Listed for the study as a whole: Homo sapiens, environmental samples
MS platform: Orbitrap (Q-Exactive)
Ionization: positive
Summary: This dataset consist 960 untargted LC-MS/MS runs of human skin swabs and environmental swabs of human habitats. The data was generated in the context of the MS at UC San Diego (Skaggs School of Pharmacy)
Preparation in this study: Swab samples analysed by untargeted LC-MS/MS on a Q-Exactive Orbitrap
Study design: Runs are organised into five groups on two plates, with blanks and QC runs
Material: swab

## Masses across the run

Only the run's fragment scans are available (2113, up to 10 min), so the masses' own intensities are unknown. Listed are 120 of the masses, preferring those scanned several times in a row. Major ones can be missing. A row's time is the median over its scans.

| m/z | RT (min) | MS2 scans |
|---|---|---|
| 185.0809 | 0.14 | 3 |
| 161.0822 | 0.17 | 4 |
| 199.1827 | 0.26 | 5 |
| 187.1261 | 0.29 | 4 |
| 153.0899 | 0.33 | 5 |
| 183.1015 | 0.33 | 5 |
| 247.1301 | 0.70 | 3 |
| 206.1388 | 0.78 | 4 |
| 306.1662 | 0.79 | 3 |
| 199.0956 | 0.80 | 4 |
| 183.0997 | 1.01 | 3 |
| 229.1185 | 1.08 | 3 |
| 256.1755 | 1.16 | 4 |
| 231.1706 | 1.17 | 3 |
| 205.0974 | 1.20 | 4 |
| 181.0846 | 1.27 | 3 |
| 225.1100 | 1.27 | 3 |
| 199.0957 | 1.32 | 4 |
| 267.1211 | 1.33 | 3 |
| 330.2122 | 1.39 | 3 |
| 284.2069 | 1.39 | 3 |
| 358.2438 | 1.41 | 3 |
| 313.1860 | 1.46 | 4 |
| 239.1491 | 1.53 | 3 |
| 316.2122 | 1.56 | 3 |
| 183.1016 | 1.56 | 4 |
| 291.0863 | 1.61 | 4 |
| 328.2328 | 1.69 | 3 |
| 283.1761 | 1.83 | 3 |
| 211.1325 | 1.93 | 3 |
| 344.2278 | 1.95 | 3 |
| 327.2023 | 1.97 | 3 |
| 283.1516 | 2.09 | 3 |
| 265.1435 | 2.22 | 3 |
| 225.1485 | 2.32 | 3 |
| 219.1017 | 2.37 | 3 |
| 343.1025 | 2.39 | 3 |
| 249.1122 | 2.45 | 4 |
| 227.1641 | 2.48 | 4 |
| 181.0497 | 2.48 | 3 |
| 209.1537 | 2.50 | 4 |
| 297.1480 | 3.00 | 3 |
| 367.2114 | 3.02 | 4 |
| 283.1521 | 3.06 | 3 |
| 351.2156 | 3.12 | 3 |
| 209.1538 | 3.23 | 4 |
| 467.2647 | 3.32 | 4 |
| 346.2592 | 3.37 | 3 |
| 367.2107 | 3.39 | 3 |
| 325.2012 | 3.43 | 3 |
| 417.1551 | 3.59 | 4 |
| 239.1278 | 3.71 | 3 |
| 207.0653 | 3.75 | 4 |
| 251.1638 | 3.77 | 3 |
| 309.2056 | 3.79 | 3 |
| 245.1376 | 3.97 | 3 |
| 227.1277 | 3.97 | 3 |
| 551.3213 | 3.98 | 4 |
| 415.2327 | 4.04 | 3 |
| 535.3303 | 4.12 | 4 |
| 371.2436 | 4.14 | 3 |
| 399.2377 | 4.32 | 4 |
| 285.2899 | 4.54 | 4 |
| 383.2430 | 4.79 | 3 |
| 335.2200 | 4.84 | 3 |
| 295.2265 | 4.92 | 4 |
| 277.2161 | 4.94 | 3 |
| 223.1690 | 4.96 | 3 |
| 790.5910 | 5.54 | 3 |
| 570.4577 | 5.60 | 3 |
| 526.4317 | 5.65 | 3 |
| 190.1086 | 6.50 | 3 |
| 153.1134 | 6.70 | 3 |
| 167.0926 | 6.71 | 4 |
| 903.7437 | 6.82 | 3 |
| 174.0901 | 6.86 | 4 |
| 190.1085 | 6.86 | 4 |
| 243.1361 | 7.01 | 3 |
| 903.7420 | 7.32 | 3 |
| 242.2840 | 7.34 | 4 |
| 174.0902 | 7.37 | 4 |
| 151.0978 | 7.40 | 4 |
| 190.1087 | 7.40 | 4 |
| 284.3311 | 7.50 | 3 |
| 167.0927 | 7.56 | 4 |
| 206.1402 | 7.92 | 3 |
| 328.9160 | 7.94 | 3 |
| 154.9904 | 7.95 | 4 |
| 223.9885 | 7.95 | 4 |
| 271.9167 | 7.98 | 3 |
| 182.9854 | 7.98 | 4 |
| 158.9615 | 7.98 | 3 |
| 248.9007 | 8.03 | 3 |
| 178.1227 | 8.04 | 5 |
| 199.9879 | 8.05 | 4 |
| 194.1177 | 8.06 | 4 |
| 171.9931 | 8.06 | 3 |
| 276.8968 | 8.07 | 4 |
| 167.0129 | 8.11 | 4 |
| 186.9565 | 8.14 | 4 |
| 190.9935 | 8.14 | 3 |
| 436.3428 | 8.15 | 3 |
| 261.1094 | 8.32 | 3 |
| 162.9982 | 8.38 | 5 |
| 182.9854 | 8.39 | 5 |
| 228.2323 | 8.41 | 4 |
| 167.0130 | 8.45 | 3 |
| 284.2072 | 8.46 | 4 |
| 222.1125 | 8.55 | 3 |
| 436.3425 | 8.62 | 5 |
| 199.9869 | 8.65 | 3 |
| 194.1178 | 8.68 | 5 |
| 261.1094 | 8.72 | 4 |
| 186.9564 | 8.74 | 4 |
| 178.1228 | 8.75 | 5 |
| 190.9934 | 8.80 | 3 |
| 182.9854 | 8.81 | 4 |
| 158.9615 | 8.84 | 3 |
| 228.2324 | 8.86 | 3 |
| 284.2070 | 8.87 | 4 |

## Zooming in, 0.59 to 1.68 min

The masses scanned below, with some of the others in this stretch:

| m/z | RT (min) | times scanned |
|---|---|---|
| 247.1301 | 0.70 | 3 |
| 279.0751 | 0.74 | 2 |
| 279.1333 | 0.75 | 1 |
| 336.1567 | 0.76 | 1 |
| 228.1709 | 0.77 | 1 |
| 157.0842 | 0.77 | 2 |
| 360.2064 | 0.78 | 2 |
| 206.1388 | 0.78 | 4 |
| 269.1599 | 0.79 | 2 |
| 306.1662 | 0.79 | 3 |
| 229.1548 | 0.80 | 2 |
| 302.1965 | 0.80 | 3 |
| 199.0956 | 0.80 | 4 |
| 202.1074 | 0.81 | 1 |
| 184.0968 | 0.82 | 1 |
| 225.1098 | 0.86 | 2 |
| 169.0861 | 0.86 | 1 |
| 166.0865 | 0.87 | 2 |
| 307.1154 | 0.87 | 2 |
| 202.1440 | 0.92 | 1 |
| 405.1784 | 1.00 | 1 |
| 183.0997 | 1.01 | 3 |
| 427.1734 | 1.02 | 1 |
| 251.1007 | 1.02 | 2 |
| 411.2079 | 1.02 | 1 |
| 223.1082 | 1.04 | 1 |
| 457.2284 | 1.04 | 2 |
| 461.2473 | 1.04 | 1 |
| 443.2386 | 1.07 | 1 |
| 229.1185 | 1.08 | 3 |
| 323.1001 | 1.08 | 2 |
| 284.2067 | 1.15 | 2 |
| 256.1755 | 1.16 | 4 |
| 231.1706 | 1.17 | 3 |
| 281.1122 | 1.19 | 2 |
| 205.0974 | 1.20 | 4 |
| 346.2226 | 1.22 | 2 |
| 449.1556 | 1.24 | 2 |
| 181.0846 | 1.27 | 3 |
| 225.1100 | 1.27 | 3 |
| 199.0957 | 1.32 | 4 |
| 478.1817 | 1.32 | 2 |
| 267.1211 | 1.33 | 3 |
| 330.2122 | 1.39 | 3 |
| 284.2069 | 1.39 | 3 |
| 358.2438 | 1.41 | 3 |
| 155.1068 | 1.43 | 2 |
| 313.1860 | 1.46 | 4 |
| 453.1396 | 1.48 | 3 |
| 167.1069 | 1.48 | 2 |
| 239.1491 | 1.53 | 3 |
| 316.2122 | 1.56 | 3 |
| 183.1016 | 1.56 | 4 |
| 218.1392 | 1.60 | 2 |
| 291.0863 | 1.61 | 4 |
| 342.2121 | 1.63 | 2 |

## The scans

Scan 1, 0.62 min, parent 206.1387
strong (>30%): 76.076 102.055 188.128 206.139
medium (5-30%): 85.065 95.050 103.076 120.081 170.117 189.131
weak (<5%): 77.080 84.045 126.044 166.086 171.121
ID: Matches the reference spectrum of Dexpanthenol. Formula C9H19NO4, ion [M+H]+, structure CC(C)(CO)C(O)C(=O)NCCCO.
Peak formulas, by exact mass: 206.139 C9H20NO4+ precursor; 188.128 C9H18NO3+ (loss of H2O); 170.117 C9H16NO2+ (loss of 2 H2O); 103.076 C5H11O2+ (*C(O)C(C)(C)CO); 102.055 C4H8NO2+ (*C(=O)NCCCO); 95.050 C6H7O+; 85.065 C5H9O+ (loss of C4H11NO3); 84.045 C4H6NO+; 76.076 C3H10NO+ (loss of C6H10O3)

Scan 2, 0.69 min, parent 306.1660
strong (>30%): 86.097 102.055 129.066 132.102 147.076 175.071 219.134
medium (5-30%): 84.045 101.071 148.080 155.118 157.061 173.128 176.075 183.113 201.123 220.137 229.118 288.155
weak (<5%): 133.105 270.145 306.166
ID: C12H24N3O6+; most likely C12H23N3O6 as [M+H]+. No structure assigned. Confidence 0.99. Likely class: Polypeptides.
Chance of each structure for C12H23N3O6 [M+H]+: Ser-Ser-Leu, CC(C)CC(NC(=O)C(CO)NC(=O)C(N)CO)C(=O)O 0.49; Ser-Ser-Ile, CCC(C)C(NC(=O)C(CO)NC(=O)C(N)CO)C(=O)O 0.10; none of these 0.41
Peak formulas, by exact mass: 306.166 C12H24N3O6+ precursor; 288.155 C12H22N3O5+ (loss of H2O); 270.145 C12H20N3O4+ (loss of 2 H2O); 229.118 C10H17N2O4+ (loss of C2H7NO2); 219.134 C9H19N2O4+ (loss of C3H5NO2); 201.123 C9H17N2O3+ (loss of C3H7NO3); 183.113 C9H15N2O2+ (loss of C3H9NO4); 175.071 C6H11N2O4+ (loss of C6H13NO2); 173.128 C8H17N2O2+ (loss of C4H7NO4); 157.061 C6H9N2O3+ (loss of C6H15NO3); 155.118 C8H15N2O+ (loss of C4H9NO5); 147.076 C5H11N2O3+ (loss of C7H13NO3); 132.102 C6H14NO2+ (loss of C6H10N2O4); 129.066 C5H9N2O2+ (loss of C7H15NO4); 102.055 C4H8NO2+; 101.071 C4H9N2O+; 86.097 C5H12N+; 84.045 C4H6NO+

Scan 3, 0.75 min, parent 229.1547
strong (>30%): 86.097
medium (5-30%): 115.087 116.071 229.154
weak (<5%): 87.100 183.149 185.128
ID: C11H21N2O3+; most likely C11H20N2O3 as [M+H]+. No structure assigned. Confidence 0.95.
Chance of each structure for C11H20N2O3 [M+H]+: Leucylproline, CC(C)CC(N)C(=O)N1CCCC1C(=O)O 0.09; H-Ile-Pro-OH, CCC(C)C(N)C(=O)N1CCCC1C(=O)O 0.03; none of these 0.88
Peak formulas, by exact mass: 229.154 C11H21N2O3+ precursor; 116.071 C5H10NO2+ (loss of C6H11NO); 115.087 C5H11N2O+ (loss of C6H10O2); 86.097 C5H12N+ (loss of C6H9NO3)

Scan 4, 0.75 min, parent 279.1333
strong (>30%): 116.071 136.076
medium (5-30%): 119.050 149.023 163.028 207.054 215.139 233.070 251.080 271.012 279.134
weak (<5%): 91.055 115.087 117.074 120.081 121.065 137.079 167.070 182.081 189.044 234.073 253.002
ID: Formula C14H18N2O4, ion [M+H]+. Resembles tyrosyl-proline (NC(Cc1ccc(O)cc1)C(=O)N1CCCC1C(=O)O) but not peak for peak; possibly an isomer.
Peak formulas, by exact mass: 279.134 C14H19N2O4+ precursor; 149.023 C8H5O3+ (loss of C6H14N2O); 136.076 C8H10NO+ (loss of C6H9NO3); 121.065 C8H9O+ (loss of C6H10N2O3); 120.081 C8H10N+ (loss of C6H9NO4); 119.050 C8H7O+ (loss of C6H12N2O3); 116.071 C5H10NO2+ (loss of C9H9NO2); 91.055 C7H7+ (loss of C7H12N2O4)

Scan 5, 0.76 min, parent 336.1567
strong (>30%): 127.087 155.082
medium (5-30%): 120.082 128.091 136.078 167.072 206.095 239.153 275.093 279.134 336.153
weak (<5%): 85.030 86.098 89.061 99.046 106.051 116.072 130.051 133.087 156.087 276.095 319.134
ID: Fragments with one fitting formula: 155.082 C7H11N2O2+, 127.087 C6H11N2O+. Ranked ion formulas (unconfirmed): C16H22N3O5+ 0.21.

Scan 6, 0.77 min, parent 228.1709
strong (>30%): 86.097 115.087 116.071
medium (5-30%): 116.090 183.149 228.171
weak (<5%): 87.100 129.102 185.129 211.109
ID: Best ion formula, uncertain: C11H22N3O2+. Confidence 0.58.
Peak formulas, by exact mass: 228.171 C11H22N3O2+ precursor; 183.149 C10H19N2O+ (loss of CH3NO); 116.071 C5H10NO2+ (loss of C6H12N2); 115.087 C5H11N2O+ (loss of C6H11NO); 86.097 C5H12N+ (loss of C6H10N2O2)

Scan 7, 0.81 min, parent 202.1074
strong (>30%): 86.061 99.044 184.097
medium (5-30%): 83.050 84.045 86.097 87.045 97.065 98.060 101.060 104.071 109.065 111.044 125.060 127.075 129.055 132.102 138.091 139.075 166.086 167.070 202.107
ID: Ion formula C9H16NO4+; adduct and structure open. Confidence 1.00.
Peak formulas, by exact mass: 202.107 C9H16NO4+ precursor; 184.097 C9H14NO3+ (loss of H2O); 167.070 C9H11O3+ (loss of H2O + NH3); 166.086 C9H12NO2+ (loss of 2 H2O); 139.075 C8H11O2+ (loss of CH5NO2); 138.091 C8H12NO+ (loss of CH2O2 + H2O); 132.102 C6H14NO2+ (loss of C3H2O2); 129.055 C6H9O3+ (loss of C3H7NO); 127.075 C7H11O2+ (loss of C2H5NO2); 125.060 C7H9O2+ (loss of C2H7NO2); 111.044 C6H7O2+ (loss of C3H9NO2); 109.065 C7H9O+ (loss of C2H7NO3); 104.071 C4H10NO2+ (loss of C5H6O2); 101.060 C5H9O2+ (loss of C4H7NO2); 99.044 C5H7O2+ (loss of C4H9NO2); 98.060 C5H8NO+ (loss of C4H8O3); 97.065 C6H9O+ (loss of C3H7NO3); 87.045 C4H7O2+ (loss of C5H9NO2); 86.097 C5H12N+ (loss of C4H4O4); 86.061 C4H8NO+ (loss of C5H8O3); 84.045 C4H6NO+ (loss of C5H10O3); 83.050 C5H7O+ (loss of C4H9NO3)

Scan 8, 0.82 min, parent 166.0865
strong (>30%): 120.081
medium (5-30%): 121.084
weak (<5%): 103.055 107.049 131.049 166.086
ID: Ion formula C9H12NO2+; adduct and structure open. Confidence 1.00.
Peak formulas, by exact mass: 166.086 C9H12NO2+ precursor; 120.081 C8H10N+ (loss of CH2O2)

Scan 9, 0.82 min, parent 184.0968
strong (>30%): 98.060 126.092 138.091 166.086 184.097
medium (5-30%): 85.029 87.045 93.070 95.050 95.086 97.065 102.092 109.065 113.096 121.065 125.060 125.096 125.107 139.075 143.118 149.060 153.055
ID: Ion formula C9H14NO3+; adduct and structure open. Confidence 0.99.
Peak formulas, by exact mass: 184.097 C9H14NO3+ precursor; 166.086 C9H12NO2+ (loss of H2O); 153.055 C8H9O3+ (loss of CH5N); 149.060 C9H9O2+ (loss of H2O + NH3); 139.075 C8H11O2+ (loss of CH3NO); 138.091 C8H12NO+ (loss of CH2O2); 126.092 C7H12NO+ (loss of C2H2O2); 125.096 C8H13O+ (loss of CHNO2); 125.060 C7H9O2+ (loss of C2H5NO); 121.065 C8H9O+ (loss of CH5NO2); 113.096 C7H13O+ (loss of C2HNO2); 109.065 C7H9O+ (loss of C2H5NO2); 102.092 C5H12NO+ (loss of C4H2O2); 98.060 C5H8NO+ (loss of C4H6O2); 97.065 C6H9O+ (loss of C3H5NO2); 95.086 C7H11+ (loss of C2H3NO3); 95.050 C6H7O+ (loss of C3H7NO2); 93.070 C7H9+ (loss of C2H5NO3); 87.045 C4H7O2+ (loss of C5H7NO); 85.029 C4H5O2+ (loss of C5H9NO)

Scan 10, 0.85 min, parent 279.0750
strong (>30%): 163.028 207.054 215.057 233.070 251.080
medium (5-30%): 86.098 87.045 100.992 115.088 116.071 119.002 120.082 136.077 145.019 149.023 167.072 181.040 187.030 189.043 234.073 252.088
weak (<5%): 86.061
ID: Reads as metal adduct ion. Confidence 0.60.

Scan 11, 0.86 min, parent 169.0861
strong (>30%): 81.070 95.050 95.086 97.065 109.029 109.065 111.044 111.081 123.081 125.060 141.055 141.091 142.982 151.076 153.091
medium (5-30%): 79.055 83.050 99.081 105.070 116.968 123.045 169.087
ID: Level 4: C9H13O3+.
Peak formulas, by exact mass: 169.087 C9H13O3+ precursor; 151.076 C9H11O2+ (loss of H2O); 141.091 C8H13O2+ (loss of CO); 141.055 C7H9O3+ (loss of C2H4); 125.060 C7H9O2+ (loss of C2H4O); 123.081 C8H11O+ (loss of CH2O2); 123.045 C7H7O2+ (loss of C2H6O); 111.081 C7H11O+ (loss of C2H2O2); 111.044 C6H7O2+ (loss of C3H6O); 109.065 C7H9O+ (loss of C2H4O2); 109.029 C6H5O2+ (loss of C3H8O); 105.070 C8H9+ (loss of CH2O2 + H2O); 99.081 C6H11O+ (loss of C3H2O2); 97.065 C6H9O+ (loss of C3H4O2); 95.086 C7H11+ (loss of C2H2O3); 95.050 C6H7O+ (loss of C3H6O2); 83.050 C5H7O+ (loss of C4H6O2); 81.070 C6H9+ (loss of C3H4O3); 79.055 C6H7+ (loss of C3H6O3)

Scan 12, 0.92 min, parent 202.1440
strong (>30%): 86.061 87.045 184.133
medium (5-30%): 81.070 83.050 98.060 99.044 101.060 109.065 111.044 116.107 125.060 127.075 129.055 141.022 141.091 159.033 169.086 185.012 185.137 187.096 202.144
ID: C10H20NO3+; most likely C10H19NO3 as [M+H]+. No structure assigned. Confidence 0.89.
Peak formulas, by exact mass: 202.144 C10H20NO3+ precursor; 184.133 C10H18NO2+ (loss of H2O); 141.091 C8H13O2+ (loss of C2H7NO); 129.055 C6H9O3+ (loss of C4H11N); 127.075 C7H11O2+ (loss of C3H9NO); 125.060 C7H9O2+; 116.107 C6H14NO+ (loss of C4H6O2); 111.044 C6H7O2+; 109.065 C7H9O+; 101.060 C5H9O2+ (loss of C5H11NO); 99.044 C5H7O2+ (loss of C5H13NO); 98.060 C5H8NO+ (loss of C5H12O2); 87.045 C4H7O2+ (loss of C6H13NO); 86.061 C4H8NO+ (loss of C6H12O2); 83.050 C5H7O+ (loss of C5H13NO2); 81.070 C6H9+ (loss of C4H11NO3)

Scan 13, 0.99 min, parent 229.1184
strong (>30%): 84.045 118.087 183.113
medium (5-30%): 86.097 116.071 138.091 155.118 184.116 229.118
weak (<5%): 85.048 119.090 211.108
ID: Level 3: C10H16N2O4 | [M+H]+ | Pyroglutamylvaline or isomer | N1C(=O)CCC1C(=O)NC(C(=O)O)C(C)C.
Peak formulas, by exact mass: 229.118 C10H17N2O4+ precursor; 211.108 C10H15N2O3+ (loss of H2O); 183.113 C9H15N2O2+ (loss of CH2O2); 155.118 C8H15N2O+ (loss of C2H2O3); 138.091 C8H12NO+ (loss of C2H5NO3); 118.087 C5H12NO2+ (loss of C5H5NO2); 116.071 C5H10NO2+ (loss of C5H7NO2); 86.097 C5H12N+ (loss of C5H5NO4); 84.045 C4H6NO+ (loss of C6H11NO3)

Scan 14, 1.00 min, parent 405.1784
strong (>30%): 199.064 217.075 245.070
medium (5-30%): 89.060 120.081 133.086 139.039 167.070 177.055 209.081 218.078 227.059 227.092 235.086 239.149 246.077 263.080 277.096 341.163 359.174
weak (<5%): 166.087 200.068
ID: Mass differences fit CH2O2 to 359.174. Fragments with one fitting formula: 139.039 C7H7O3+, 133.086 C6H13O3+, 120.081 C8H10N+, 89.060 C4H9O2+.

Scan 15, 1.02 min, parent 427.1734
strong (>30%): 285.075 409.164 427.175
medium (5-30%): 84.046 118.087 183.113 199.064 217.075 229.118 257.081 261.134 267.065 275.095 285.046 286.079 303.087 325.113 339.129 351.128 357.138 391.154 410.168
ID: Mass differences fit H2O to 409.164. Fragments with one fitting formula: 118.087 C5H12NO2+.

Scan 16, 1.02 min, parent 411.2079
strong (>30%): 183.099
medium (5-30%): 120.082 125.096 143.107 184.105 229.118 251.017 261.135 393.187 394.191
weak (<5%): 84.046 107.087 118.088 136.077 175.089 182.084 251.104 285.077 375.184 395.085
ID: Best ion formula, uncertain: C24H31N2O2S+. Some main peaks are unassigned, so the spectrum may be mixed.

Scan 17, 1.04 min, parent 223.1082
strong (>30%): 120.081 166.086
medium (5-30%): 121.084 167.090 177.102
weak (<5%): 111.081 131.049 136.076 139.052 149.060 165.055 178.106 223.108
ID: Putatively Glycyl-L-phenylalanine (C11H14N2O3, [M+H]+): NCC(=O)NC(Cc1ccccc1)C(=O)O.
Peak formulas, by exact mass: 223.108 C11H15N2O3+ precursor; 177.102 C10H13N2O+ (loss of CH2O2); 166.086 C9H12NO2+ (*NC(Cc1ccccc1)C(=O)O); 165.055 C9H9O3+ (loss of C2H6N2); 149.060 C9H9O2+ (*C(Cc1ccccc1)C(=O)O); 131.049 C9H7O+ (loss of C2H8N2O2); 120.081 C8H10N+ phenylalanine immonium

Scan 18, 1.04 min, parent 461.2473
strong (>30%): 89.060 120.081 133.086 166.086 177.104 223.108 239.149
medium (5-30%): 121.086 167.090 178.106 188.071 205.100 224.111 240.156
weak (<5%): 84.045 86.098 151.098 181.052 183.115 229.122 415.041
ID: Fragments with one fitting formula: 133.086 C6H13O3+, 120.081 C8H10N+, 89.060 C4H9O2+. Often a marker: 133.086 (polyethylene glycol unit), 120.081 (phenylalanine immonium), 89.060 (polyethylene glycol unit); isomers are possible.

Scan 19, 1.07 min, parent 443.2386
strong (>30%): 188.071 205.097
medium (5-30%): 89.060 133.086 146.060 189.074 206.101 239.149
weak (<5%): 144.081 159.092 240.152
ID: Fragments with one fitting formula: 133.086 C6H13O3+, 89.060 C4H9O2+.

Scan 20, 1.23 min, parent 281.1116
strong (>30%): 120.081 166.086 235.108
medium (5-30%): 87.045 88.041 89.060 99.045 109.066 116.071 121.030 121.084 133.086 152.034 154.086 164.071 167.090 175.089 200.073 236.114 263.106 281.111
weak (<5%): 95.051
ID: [M+H]+ of C13H16N2O5. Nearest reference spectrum Asp-Phe, NC(CC(=O)O)C(=O)NC(Cc1ccccc1)C(=O)O; the fit is partial, so an isomer is as likely.
Peak formulas, by exact mass: 281.111 C13H17N2O5+ precursor; 235.108 C12H15N2O3+ (loss of CH2O2); 166.086 C9H12NO2+ (loss of C4H5NO3); 120.081 C8H10N+ (loss of C5H7NO5)

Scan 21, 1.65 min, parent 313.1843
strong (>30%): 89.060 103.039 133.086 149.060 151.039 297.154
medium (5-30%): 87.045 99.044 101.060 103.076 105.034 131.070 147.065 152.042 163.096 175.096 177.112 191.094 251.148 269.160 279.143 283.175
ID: Best ion formula, uncertain: C13H29O8+. Confidence 0.59.
Peak formulas, by exact mass: 297.154 C12H25O8+ (loss of CH4); 283.175 C12H27O7+ (loss of CH2O); 279.143 C12H23O7+; 269.160 C11H25O7+ (loss of C2H4O); 251.148 C11H23O6+ (loss of C2H6O2); 177.112 C8H17O4+ (loss of C5H12O4); 163.096 C7H15O4+ (loss of C6H14O4); 151.039 C8H7O3+; 149.060 C9H9O2+; 147.065 C6H11O4+; 133.086 C6H13O3+ (loss of C7H16O5); 131.070 C6H11O3+; 105.034 C7H5O+; 103.076 C5H11O2+; 103.039 C4H7O3+; 101.060 C5H9O2+; 99.044 C5H7O2+; 89.060 C4H9O2+; 87.045 C4H7O2+

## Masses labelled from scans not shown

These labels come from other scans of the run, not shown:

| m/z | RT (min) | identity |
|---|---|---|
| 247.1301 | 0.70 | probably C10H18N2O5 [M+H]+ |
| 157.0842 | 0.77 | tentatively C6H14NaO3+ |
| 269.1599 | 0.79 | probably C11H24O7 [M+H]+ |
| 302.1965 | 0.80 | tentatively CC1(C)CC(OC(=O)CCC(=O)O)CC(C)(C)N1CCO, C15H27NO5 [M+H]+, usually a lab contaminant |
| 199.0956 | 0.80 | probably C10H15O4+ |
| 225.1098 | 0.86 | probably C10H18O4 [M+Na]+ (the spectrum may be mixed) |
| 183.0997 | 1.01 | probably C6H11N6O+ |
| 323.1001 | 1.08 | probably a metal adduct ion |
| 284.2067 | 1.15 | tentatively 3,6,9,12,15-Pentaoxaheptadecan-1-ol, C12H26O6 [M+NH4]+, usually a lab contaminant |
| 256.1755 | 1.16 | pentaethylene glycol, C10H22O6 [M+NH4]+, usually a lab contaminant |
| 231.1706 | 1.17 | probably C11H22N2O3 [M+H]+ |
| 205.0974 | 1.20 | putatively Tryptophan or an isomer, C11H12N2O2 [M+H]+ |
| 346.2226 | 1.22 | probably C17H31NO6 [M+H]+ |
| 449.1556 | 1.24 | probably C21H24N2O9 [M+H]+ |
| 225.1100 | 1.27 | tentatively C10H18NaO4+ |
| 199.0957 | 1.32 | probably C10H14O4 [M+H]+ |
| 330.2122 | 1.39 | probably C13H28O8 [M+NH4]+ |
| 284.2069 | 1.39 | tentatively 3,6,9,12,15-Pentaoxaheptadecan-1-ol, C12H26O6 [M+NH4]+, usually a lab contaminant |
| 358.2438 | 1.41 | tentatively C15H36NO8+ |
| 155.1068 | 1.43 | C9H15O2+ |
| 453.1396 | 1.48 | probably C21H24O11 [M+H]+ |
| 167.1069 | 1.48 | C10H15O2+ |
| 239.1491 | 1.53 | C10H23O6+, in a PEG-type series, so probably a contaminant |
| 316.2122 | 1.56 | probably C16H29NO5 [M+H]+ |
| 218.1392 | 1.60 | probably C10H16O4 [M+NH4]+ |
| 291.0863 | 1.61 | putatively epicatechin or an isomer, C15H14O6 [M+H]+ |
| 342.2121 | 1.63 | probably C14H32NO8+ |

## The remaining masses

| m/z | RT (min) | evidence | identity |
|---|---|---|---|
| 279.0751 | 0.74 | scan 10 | probably a metal adduct ion |
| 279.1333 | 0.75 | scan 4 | tentatively tyrosyl-proline or an isomer, C14H18N2O4 [M+H]+ |
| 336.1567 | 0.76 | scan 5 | unknown |
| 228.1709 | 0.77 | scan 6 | tentatively C11H22N3O2+ |
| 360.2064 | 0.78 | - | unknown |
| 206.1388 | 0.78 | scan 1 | putatively Dexpanthenol, C9H19NO4 [M+H]+ |
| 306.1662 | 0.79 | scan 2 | probably C12H23N3O6 [M+H]+ |
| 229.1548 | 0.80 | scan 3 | probably C11H20N2O3 [M+H]+ |
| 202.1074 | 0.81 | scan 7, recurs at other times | C9H16NO4+ (perhaps background, or a peak's tail) |
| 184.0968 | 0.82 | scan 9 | C9H14NO3+ |
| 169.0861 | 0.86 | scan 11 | C9H13O3+ |
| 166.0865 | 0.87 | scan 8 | C9H12NO2+ |
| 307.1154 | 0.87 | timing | probably [M+K]+ of the molecule that gives 269.1599 (C11H24O7) |
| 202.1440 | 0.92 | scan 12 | probably C10H19NO3 [M+H]+ |
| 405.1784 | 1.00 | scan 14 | unknown |
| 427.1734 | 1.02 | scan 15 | unknown |
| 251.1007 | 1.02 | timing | probably [M+Na]+ of the molecule that gives 229.1185 (tentatively Pyroglutamylvaline or an isomer) |
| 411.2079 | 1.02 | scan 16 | tentatively C24H31N2O2S+ (the spectrum may be mixed) |
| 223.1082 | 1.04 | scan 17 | putatively Glycyl-L-phenylalanine, C11H14N2O3 [M+H]+ |
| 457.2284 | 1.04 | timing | probably [2M+H]+ of the molecule that gives 229.1185 (tentatively Pyroglutamylvaline or an isomer) |
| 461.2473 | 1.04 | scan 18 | unknown |
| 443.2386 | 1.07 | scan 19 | unknown |
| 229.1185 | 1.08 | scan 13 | tentatively Pyroglutamylvaline or an isomer, C10H16N2O4 [M+H]+ |
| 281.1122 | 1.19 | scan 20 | tentatively Asp-Phe or an isomer, C13H16N2O5 [M+H]+ |
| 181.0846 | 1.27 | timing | probably [M+H-H2O]+ of the molecule that gives 199.0957 (C10H14O4) |
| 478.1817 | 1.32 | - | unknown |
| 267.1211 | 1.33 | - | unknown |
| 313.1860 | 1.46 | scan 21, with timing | probably [M+H]+ of the molecule that gives 330.2122 (C13H28O8) |
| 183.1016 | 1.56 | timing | probably [M+H-H2O]+ of the molecule that gives 218.1392 (C10H16O4) |

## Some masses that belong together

- At 0.79 min, 2 masses probably come from one molecule, C11H24O7: 269.1599 [M+H]+ and 307.1154 [M+K]+.
- At 1.08 min, 3 masses probably come from one molecule, tentatively Pyroglutamylvaline or an isomer (C10H16N2O4): 229.1185 [M+H]+, 251.1007 [M+Na]+ and 457.2284 [2M+H]+.
- At 1.32 min, 2 masses probably come from one molecule, C10H14O4: 199.0957 [M+H]+ and 181.0846 [M+H-H2O]+.
- At 1.39 min, 2 masses probably come from one molecule, C13H28O8: 330.2122 [M+NH4]+ and 313.1860 [M+H]+.
- At 1.60 min, 2 masses probably come from one molecule, C10H16O4: 218.1392 [M+NH4]+ and 183.1016 [M+H-H2O]+.